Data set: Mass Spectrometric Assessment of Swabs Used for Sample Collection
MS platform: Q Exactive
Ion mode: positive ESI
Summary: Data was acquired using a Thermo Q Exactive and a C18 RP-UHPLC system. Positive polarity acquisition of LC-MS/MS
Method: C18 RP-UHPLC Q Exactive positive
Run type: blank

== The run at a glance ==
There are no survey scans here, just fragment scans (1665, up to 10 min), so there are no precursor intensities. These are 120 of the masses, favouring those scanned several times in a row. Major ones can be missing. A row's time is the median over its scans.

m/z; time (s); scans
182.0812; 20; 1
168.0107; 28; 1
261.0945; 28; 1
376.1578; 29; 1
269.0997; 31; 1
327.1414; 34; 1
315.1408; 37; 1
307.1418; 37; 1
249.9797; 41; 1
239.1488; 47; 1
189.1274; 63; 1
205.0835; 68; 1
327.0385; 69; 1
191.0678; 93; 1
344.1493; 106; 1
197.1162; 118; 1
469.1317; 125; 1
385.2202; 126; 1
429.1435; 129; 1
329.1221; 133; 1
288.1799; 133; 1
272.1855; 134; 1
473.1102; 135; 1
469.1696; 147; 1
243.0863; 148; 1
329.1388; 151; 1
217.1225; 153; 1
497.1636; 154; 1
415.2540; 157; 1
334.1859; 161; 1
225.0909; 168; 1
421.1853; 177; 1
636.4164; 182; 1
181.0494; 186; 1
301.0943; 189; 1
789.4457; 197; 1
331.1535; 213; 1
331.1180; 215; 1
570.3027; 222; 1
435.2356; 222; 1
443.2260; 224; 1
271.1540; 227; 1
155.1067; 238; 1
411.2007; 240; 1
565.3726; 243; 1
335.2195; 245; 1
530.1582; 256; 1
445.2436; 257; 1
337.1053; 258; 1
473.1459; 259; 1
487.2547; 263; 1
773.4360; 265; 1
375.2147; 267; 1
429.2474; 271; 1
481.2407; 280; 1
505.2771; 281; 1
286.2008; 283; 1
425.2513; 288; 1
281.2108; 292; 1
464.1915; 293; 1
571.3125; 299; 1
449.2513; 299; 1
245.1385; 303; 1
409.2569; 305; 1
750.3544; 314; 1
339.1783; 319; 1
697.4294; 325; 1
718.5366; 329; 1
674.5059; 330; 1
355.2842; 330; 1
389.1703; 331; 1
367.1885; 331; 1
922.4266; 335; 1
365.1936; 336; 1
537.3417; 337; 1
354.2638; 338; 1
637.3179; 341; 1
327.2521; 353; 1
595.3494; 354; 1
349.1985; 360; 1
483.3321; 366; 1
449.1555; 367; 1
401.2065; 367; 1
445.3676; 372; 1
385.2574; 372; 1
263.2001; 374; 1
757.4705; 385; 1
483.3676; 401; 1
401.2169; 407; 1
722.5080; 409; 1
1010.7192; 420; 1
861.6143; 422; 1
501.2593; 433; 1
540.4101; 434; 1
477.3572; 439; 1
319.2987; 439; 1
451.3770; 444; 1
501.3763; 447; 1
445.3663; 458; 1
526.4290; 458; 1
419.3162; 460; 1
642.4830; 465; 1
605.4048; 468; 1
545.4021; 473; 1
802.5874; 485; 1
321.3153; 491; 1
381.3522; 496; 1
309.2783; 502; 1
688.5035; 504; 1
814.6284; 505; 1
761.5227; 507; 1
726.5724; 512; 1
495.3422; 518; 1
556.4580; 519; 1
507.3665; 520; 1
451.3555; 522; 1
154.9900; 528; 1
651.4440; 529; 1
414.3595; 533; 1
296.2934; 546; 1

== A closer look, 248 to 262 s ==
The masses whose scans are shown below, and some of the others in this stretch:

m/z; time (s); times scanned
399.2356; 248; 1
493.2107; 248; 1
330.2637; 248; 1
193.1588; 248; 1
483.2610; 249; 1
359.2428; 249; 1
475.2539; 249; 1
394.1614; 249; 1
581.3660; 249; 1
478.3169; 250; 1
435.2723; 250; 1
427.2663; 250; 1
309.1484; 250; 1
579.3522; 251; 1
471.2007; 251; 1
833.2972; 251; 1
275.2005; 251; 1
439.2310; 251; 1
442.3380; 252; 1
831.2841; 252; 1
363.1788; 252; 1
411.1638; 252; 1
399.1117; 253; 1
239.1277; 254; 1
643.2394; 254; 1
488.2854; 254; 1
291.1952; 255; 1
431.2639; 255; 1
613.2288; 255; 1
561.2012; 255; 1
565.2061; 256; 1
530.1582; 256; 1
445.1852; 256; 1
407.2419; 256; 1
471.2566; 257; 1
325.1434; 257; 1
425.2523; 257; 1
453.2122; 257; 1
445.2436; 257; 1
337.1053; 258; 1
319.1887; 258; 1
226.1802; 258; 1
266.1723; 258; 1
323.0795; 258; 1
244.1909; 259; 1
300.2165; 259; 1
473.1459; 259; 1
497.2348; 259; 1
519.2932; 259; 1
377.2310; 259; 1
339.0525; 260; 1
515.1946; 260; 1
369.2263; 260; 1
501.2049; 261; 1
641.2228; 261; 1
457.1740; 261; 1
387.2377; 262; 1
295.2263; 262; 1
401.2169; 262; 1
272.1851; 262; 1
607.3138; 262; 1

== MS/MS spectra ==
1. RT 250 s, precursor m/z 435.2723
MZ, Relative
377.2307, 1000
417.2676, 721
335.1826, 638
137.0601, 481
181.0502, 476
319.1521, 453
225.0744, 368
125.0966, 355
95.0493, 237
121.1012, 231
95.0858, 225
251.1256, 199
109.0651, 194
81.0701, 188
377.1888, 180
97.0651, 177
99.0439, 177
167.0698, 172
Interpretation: Ion formula C25H39O6+; adduct and structure open. A better scan would help confirm this. Confidence 0.95.

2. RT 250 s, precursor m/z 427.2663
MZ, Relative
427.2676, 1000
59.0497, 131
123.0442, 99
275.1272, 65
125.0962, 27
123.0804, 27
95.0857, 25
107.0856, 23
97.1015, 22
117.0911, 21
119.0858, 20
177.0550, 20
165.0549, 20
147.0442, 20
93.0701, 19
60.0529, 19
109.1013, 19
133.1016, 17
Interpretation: Fragments with one fitting formula: 125.0962 C8H13O+, 123.0804 C8H11O+, 123.0442 C7H7O2+, 95.0857 C7H11+, 59.0497 C3H7O+.

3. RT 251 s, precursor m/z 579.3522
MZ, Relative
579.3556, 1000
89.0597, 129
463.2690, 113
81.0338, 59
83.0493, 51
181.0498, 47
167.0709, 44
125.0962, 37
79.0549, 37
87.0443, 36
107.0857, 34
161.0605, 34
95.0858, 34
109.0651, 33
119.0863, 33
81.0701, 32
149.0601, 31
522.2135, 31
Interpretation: Tentative composition C32H51O9+. Confidence 0.80.

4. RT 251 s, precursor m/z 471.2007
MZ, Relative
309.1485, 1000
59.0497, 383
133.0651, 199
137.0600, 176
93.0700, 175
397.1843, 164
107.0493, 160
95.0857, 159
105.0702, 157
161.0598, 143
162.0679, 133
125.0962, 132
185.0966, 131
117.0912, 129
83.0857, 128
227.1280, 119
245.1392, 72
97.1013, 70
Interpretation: Losses from the precursor: C6H10O5 to 309.1485. Tentative composition C26H31O8+. Confidence 0.71.

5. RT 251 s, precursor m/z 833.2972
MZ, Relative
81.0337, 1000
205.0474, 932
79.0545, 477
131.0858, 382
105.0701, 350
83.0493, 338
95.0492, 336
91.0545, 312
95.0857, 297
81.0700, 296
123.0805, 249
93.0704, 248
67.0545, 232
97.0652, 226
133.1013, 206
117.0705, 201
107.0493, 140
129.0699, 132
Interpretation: Fragments with one fitting formula: 131.0858 C10H11+, 105.0701 C8H9+, 83.0493 C5H7O+, 81.0337 C5H5O+, 79.0545 C6H7+.

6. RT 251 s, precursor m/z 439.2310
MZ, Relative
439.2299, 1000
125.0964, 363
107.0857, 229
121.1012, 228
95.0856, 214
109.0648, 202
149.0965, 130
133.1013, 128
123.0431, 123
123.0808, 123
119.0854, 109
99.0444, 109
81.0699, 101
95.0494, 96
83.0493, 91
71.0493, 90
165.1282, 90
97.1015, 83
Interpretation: Fragments with one fitting formula: 149.0965 C10H13O+, 125.0964 C8H13O+, 109.0648 C7H9O+, 107.0857 C8H11+, 95.0856 C7H11+.

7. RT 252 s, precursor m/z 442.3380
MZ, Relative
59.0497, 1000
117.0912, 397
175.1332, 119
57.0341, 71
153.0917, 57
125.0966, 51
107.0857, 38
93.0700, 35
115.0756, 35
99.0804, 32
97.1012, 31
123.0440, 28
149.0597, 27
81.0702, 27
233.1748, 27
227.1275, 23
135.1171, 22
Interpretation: [M+NH4]+ of C21H44O8, probably PPG (7), CC(O)COC(C)COC(C)COC(C)COC(C)COC(C)COC(C)CO. Confidence 0.70. Likely class: Organooxygen compounds.
Structure candidates for C21H44O8 [M+NH4]+, most likely first: 0.70 PPG (7), CC(O)COC(C)COC(C)COC(C)COC(C)COC(C)COC(C)CO; 0.05 CC(O)COCC(C)OCC(C)OCC(C)OCC(C)OCC(C)OCC(C)O; 0.25 something else

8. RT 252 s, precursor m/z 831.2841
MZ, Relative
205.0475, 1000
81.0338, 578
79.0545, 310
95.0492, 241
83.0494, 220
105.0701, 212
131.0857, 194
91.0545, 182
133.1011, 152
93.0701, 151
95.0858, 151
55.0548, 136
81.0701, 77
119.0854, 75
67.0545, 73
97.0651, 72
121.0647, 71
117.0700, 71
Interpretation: Fragments with one fitting formula: 105.0701 C8H9+, 95.0492 C6H7O+, 83.0494 C5H7O+, 81.0338 C5H5O+, 79.0545 C6H7+.

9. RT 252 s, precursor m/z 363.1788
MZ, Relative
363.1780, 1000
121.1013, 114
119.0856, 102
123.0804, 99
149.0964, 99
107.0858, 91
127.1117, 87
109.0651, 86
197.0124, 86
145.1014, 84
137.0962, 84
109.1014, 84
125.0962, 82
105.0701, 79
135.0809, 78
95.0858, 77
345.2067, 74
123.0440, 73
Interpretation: Tentative composition C18H28NaO6+. This ion alone may not settle the call. Confidence 0.54.

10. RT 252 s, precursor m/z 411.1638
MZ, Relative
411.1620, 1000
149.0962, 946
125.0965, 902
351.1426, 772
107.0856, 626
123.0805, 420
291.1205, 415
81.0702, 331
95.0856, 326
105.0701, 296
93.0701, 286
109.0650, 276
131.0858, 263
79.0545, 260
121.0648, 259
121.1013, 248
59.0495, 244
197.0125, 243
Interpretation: Losses from the precursor: C2H4O2 to 351.1426. C18H28NaO9+; most likely C18H28O9 as [M+Na]+. No structure assigned. A better scan would help confirm this. Confidence 0.81.
Structure candidates for C18H28O9 [M+Na]+, most likely first: 0.15 CC(=O)OCC(OC(C)=O)C1(C)CCC(C(C)(COC(C)=O)OC(C)=O)O1; 0.03 CC(=O)OCC(C)C(OC(C)=O)C1OC(OC(C)=O)CC(OC(C)=O)C1C; 0.82 something else

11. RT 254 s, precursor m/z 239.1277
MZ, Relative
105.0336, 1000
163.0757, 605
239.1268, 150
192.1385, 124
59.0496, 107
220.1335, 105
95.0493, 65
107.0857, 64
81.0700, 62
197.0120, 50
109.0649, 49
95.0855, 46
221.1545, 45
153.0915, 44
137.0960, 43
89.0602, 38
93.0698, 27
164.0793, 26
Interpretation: C13H19O4+; most likely C13H18O4 as [M+H]+. No structure assigned. Confidence 0.92.
Structure candidates for C13H18O4 [M+H]+, most likely first: 0.14 2-[2-(2-methoxyethoxy)ethoxy]-1-phenylethanone, COCCOCCOCC(=O)c1ccccc1; 0.09 1-(2-hydroxypropoxy)propan-2-yl benzoate, CC(O)COCC(C)OC(=O)c1ccccc1; 0.77 something else

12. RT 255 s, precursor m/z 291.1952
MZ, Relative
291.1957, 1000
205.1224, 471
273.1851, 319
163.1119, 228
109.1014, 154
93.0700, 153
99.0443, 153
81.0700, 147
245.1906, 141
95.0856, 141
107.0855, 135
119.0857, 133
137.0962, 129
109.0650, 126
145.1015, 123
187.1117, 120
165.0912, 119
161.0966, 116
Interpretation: Ion formula C18H27O3+; adduct and structure open. Confidence 1.00.

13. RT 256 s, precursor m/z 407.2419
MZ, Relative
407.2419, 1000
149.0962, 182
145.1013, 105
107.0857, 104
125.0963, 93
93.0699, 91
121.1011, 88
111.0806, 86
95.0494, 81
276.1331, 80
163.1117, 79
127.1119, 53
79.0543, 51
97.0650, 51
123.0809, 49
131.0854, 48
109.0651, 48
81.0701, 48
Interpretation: Fragments with one fitting formula: 149.0962 C10H13O+, 145.1013 C11H13+, 125.0963 C8H13O+, 107.0857 C8H11+, 93.0699 C7H9+. Ranked ion formulas (unconfirmed): C23H35O6+ 0.72. If right, neutral C23H34O6, [M+H]+. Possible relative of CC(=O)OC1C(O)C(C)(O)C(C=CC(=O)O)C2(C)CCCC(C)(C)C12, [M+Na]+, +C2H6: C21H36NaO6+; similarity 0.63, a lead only.

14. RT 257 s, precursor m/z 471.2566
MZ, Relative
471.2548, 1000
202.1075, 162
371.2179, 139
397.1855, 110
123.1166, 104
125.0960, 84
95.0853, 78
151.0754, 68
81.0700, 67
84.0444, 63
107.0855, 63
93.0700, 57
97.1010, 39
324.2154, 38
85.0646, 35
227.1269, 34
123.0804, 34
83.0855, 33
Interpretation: Fragments with one fitting formula: 125.0960 C8H13O+, 123.1166 C9H15+, 95.0853 C7H11+, 84.0444 C4H6NO+, 81.0700 C6H9+.

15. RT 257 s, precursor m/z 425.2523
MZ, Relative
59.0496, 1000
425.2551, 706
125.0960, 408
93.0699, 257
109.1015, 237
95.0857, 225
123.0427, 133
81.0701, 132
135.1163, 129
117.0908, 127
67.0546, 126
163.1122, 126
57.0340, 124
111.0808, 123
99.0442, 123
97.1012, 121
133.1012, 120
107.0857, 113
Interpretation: Fragments with one fitting formula: 125.0960 C8H13O+, 109.1015 C8H13+, 95.0857 C7H11+, 93.0699 C7H9+, 59.0496 C3H7O+. Ranked ion formulas (unconfirmed): C23H37O7+ 0.74.

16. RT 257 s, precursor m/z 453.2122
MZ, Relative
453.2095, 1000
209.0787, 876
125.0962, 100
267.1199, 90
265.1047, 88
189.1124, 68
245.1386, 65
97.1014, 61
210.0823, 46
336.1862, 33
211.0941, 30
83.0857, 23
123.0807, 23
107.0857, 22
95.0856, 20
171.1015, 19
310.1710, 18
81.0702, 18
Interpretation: Fragments with one fitting formula: 125.0962 C8H13O+, 97.1014 C7H13+.

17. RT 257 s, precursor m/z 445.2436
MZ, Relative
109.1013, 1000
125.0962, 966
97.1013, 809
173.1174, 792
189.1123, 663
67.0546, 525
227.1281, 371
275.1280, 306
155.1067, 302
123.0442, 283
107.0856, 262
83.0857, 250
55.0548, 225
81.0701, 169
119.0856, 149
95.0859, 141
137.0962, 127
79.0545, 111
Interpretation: C22H37O9+; most likely C22H36O9 as [M+H]+. No structure assigned. Confidence 0.71.

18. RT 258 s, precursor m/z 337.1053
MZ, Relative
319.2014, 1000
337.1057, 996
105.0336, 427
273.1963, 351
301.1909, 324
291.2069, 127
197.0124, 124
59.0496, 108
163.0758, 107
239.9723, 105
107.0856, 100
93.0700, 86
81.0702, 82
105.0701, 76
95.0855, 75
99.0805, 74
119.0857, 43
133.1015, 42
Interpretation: Tentative composition C18H18NaO5+. A better scan would help confirm this.

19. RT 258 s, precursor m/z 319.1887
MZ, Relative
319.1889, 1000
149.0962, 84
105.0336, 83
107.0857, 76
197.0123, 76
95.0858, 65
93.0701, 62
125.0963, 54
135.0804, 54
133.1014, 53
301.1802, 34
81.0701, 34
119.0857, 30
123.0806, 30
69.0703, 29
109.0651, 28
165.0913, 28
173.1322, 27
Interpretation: Losses from the precursor: C6H10O4 to 173.1322. Fragments with one fitting formula: 149.0962 C10H13O+, 125.0963 C8H13O+, 107.0857 C8H11+, 95.0858 C7H11+, 93.0701 C7H9+. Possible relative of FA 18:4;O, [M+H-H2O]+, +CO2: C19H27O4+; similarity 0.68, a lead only.

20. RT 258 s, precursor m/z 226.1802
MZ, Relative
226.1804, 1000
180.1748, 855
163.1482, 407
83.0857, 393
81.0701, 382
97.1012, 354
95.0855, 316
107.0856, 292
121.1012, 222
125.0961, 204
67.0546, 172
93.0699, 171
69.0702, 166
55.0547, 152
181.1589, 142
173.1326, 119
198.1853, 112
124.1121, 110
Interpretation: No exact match. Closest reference: FA 13:1;O2 ([M+H-H2O]+ 227.1642), shifted by -0.9840 (+HN -O). That gives C13H24NO2+. Reads as O replaced by NH (such as acid to amide). The link is tentative.

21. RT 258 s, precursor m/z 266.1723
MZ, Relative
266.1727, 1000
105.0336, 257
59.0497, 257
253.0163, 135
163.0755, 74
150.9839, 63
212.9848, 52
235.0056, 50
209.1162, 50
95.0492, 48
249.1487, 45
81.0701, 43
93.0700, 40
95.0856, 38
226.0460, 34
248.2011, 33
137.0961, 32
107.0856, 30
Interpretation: Tentative composition C13H25NNaO3+. This ion alone may not settle the call. Confidence 0.64.

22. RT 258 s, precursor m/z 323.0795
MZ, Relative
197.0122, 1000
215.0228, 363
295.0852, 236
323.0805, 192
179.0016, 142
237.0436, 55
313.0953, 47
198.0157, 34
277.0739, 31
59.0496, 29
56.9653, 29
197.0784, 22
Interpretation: Reads as metal adduct ion. Confidence 0.71.

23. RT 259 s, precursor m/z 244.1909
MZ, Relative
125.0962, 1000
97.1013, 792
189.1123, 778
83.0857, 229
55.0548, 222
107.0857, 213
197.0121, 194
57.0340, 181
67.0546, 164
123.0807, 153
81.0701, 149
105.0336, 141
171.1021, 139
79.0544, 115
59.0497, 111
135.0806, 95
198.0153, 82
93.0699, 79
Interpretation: Tentative composition C13H26NO3+. Confidence 0.61.

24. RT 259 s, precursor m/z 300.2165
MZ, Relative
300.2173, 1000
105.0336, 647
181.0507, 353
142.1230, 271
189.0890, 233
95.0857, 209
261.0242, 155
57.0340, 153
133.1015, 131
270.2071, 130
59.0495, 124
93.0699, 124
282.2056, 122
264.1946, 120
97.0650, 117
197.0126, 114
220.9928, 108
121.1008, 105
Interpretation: Losses from the precursor: H2O to 282.2056, CH2O to 270.2071, 2 H2O to 264.1946. Tentative composition C16H30NO4+. Confidence 0.85.

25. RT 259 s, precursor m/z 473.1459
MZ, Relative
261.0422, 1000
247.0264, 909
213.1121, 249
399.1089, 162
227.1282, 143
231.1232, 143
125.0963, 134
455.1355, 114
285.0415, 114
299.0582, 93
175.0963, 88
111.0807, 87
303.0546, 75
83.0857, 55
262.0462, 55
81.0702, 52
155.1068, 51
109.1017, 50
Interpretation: Losses from the precursor: H2O to 455.1355. Fragments with one fitting formula: 155.1068 C9H15O2+, 125.0963 C8H13O+, 111.0807 C7H11O+, 83.0857 C6H11+, 81.0702 C6H9+. Ranked ion formulas (unconfirmed): C25H21N4O6+ 0.18.

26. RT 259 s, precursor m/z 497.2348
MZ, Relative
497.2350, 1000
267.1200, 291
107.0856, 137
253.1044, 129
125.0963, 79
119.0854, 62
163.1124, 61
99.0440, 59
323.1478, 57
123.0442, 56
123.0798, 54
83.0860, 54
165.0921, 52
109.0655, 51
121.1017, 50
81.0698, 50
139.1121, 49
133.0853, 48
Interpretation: Fragments with one fitting formula: 163.1124 C11H15O+, 125.0963 C8H13O+, 119.0854 C9H11+, 107.0856 C8H11+, 99.0440 C5H7O2+.

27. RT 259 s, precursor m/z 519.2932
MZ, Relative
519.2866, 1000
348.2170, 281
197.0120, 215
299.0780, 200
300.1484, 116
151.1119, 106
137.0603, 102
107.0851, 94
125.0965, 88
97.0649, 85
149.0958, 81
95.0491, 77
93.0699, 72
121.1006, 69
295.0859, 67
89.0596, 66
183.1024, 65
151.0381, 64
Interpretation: Fragments with one fitting formula: 151.1119 C10H15O+, 137.0603 C8H9O2+, 125.0965 C8H13O+, 107.0851 C8H11+, 97.0649 C6H9O+.

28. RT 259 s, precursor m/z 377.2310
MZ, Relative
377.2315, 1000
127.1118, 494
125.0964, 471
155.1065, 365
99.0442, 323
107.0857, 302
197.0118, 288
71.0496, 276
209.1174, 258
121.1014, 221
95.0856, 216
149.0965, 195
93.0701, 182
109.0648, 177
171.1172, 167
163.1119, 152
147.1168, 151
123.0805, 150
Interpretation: Tentative composition C22H33O5+. Confidence 0.84.

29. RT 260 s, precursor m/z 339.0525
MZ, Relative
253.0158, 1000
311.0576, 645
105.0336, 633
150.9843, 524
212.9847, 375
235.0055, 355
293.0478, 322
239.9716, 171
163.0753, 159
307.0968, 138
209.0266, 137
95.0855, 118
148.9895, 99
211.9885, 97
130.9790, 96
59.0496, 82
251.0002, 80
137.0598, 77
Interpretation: Reads as iron adduct ion (FeC14H19O6+). Confidence 0.56.

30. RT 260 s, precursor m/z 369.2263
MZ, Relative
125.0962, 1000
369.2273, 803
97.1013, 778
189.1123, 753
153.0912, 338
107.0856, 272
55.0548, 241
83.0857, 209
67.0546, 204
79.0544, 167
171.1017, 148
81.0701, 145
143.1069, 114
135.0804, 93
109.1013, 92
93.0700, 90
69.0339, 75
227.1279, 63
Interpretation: Ion formula C20H33O6+; adduct and structure open. Confidence 0.98.

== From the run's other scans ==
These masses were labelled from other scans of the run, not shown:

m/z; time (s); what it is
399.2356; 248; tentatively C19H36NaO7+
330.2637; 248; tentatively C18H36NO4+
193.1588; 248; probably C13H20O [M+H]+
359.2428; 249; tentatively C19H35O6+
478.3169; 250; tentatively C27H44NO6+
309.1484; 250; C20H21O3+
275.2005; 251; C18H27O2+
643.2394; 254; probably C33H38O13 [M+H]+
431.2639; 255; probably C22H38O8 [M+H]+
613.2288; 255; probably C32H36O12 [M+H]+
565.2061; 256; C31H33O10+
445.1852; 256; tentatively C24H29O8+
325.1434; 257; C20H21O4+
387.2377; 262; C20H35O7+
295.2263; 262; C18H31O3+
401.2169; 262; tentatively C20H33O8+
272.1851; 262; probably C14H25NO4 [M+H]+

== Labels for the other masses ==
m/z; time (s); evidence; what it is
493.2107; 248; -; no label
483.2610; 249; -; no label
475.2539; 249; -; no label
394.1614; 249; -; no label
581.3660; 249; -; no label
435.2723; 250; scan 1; probably C25H39O6+
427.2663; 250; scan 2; no label
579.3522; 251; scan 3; tentatively C32H51O9+
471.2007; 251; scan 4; tentatively C26H31O8+
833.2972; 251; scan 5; no label
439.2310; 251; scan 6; no label
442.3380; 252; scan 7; likely PPG (7), C21H44O8 [M+NH4]+, usually a lab contaminant
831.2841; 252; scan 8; no label
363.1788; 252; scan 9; tentatively C18H28NaO6+
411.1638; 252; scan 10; probably C18H28O9 [M+Na]+
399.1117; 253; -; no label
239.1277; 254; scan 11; probably C13H18O4 [M+H]+
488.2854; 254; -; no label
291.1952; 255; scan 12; C18H27O3+
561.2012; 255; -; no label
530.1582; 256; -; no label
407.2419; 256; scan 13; no label
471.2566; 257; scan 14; no label
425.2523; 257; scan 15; no label
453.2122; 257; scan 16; no label
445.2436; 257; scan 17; probably C22H36O9 [M+H]+
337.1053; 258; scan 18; tentatively C18H18NaO5+
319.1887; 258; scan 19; no label
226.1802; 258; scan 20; C13H24NO2+
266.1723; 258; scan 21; tentatively C13H25NNaO3+
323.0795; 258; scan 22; probably a metal adduct ion
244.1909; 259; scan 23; tentatively C13H26NO3+
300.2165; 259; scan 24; tentatively C16H30NO4+
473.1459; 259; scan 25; no label
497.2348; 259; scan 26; no label
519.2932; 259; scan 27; no label
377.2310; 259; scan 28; tentatively C22H33O5+
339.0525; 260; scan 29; probably an iron adduct ion
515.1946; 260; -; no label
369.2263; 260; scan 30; C20H33O6+
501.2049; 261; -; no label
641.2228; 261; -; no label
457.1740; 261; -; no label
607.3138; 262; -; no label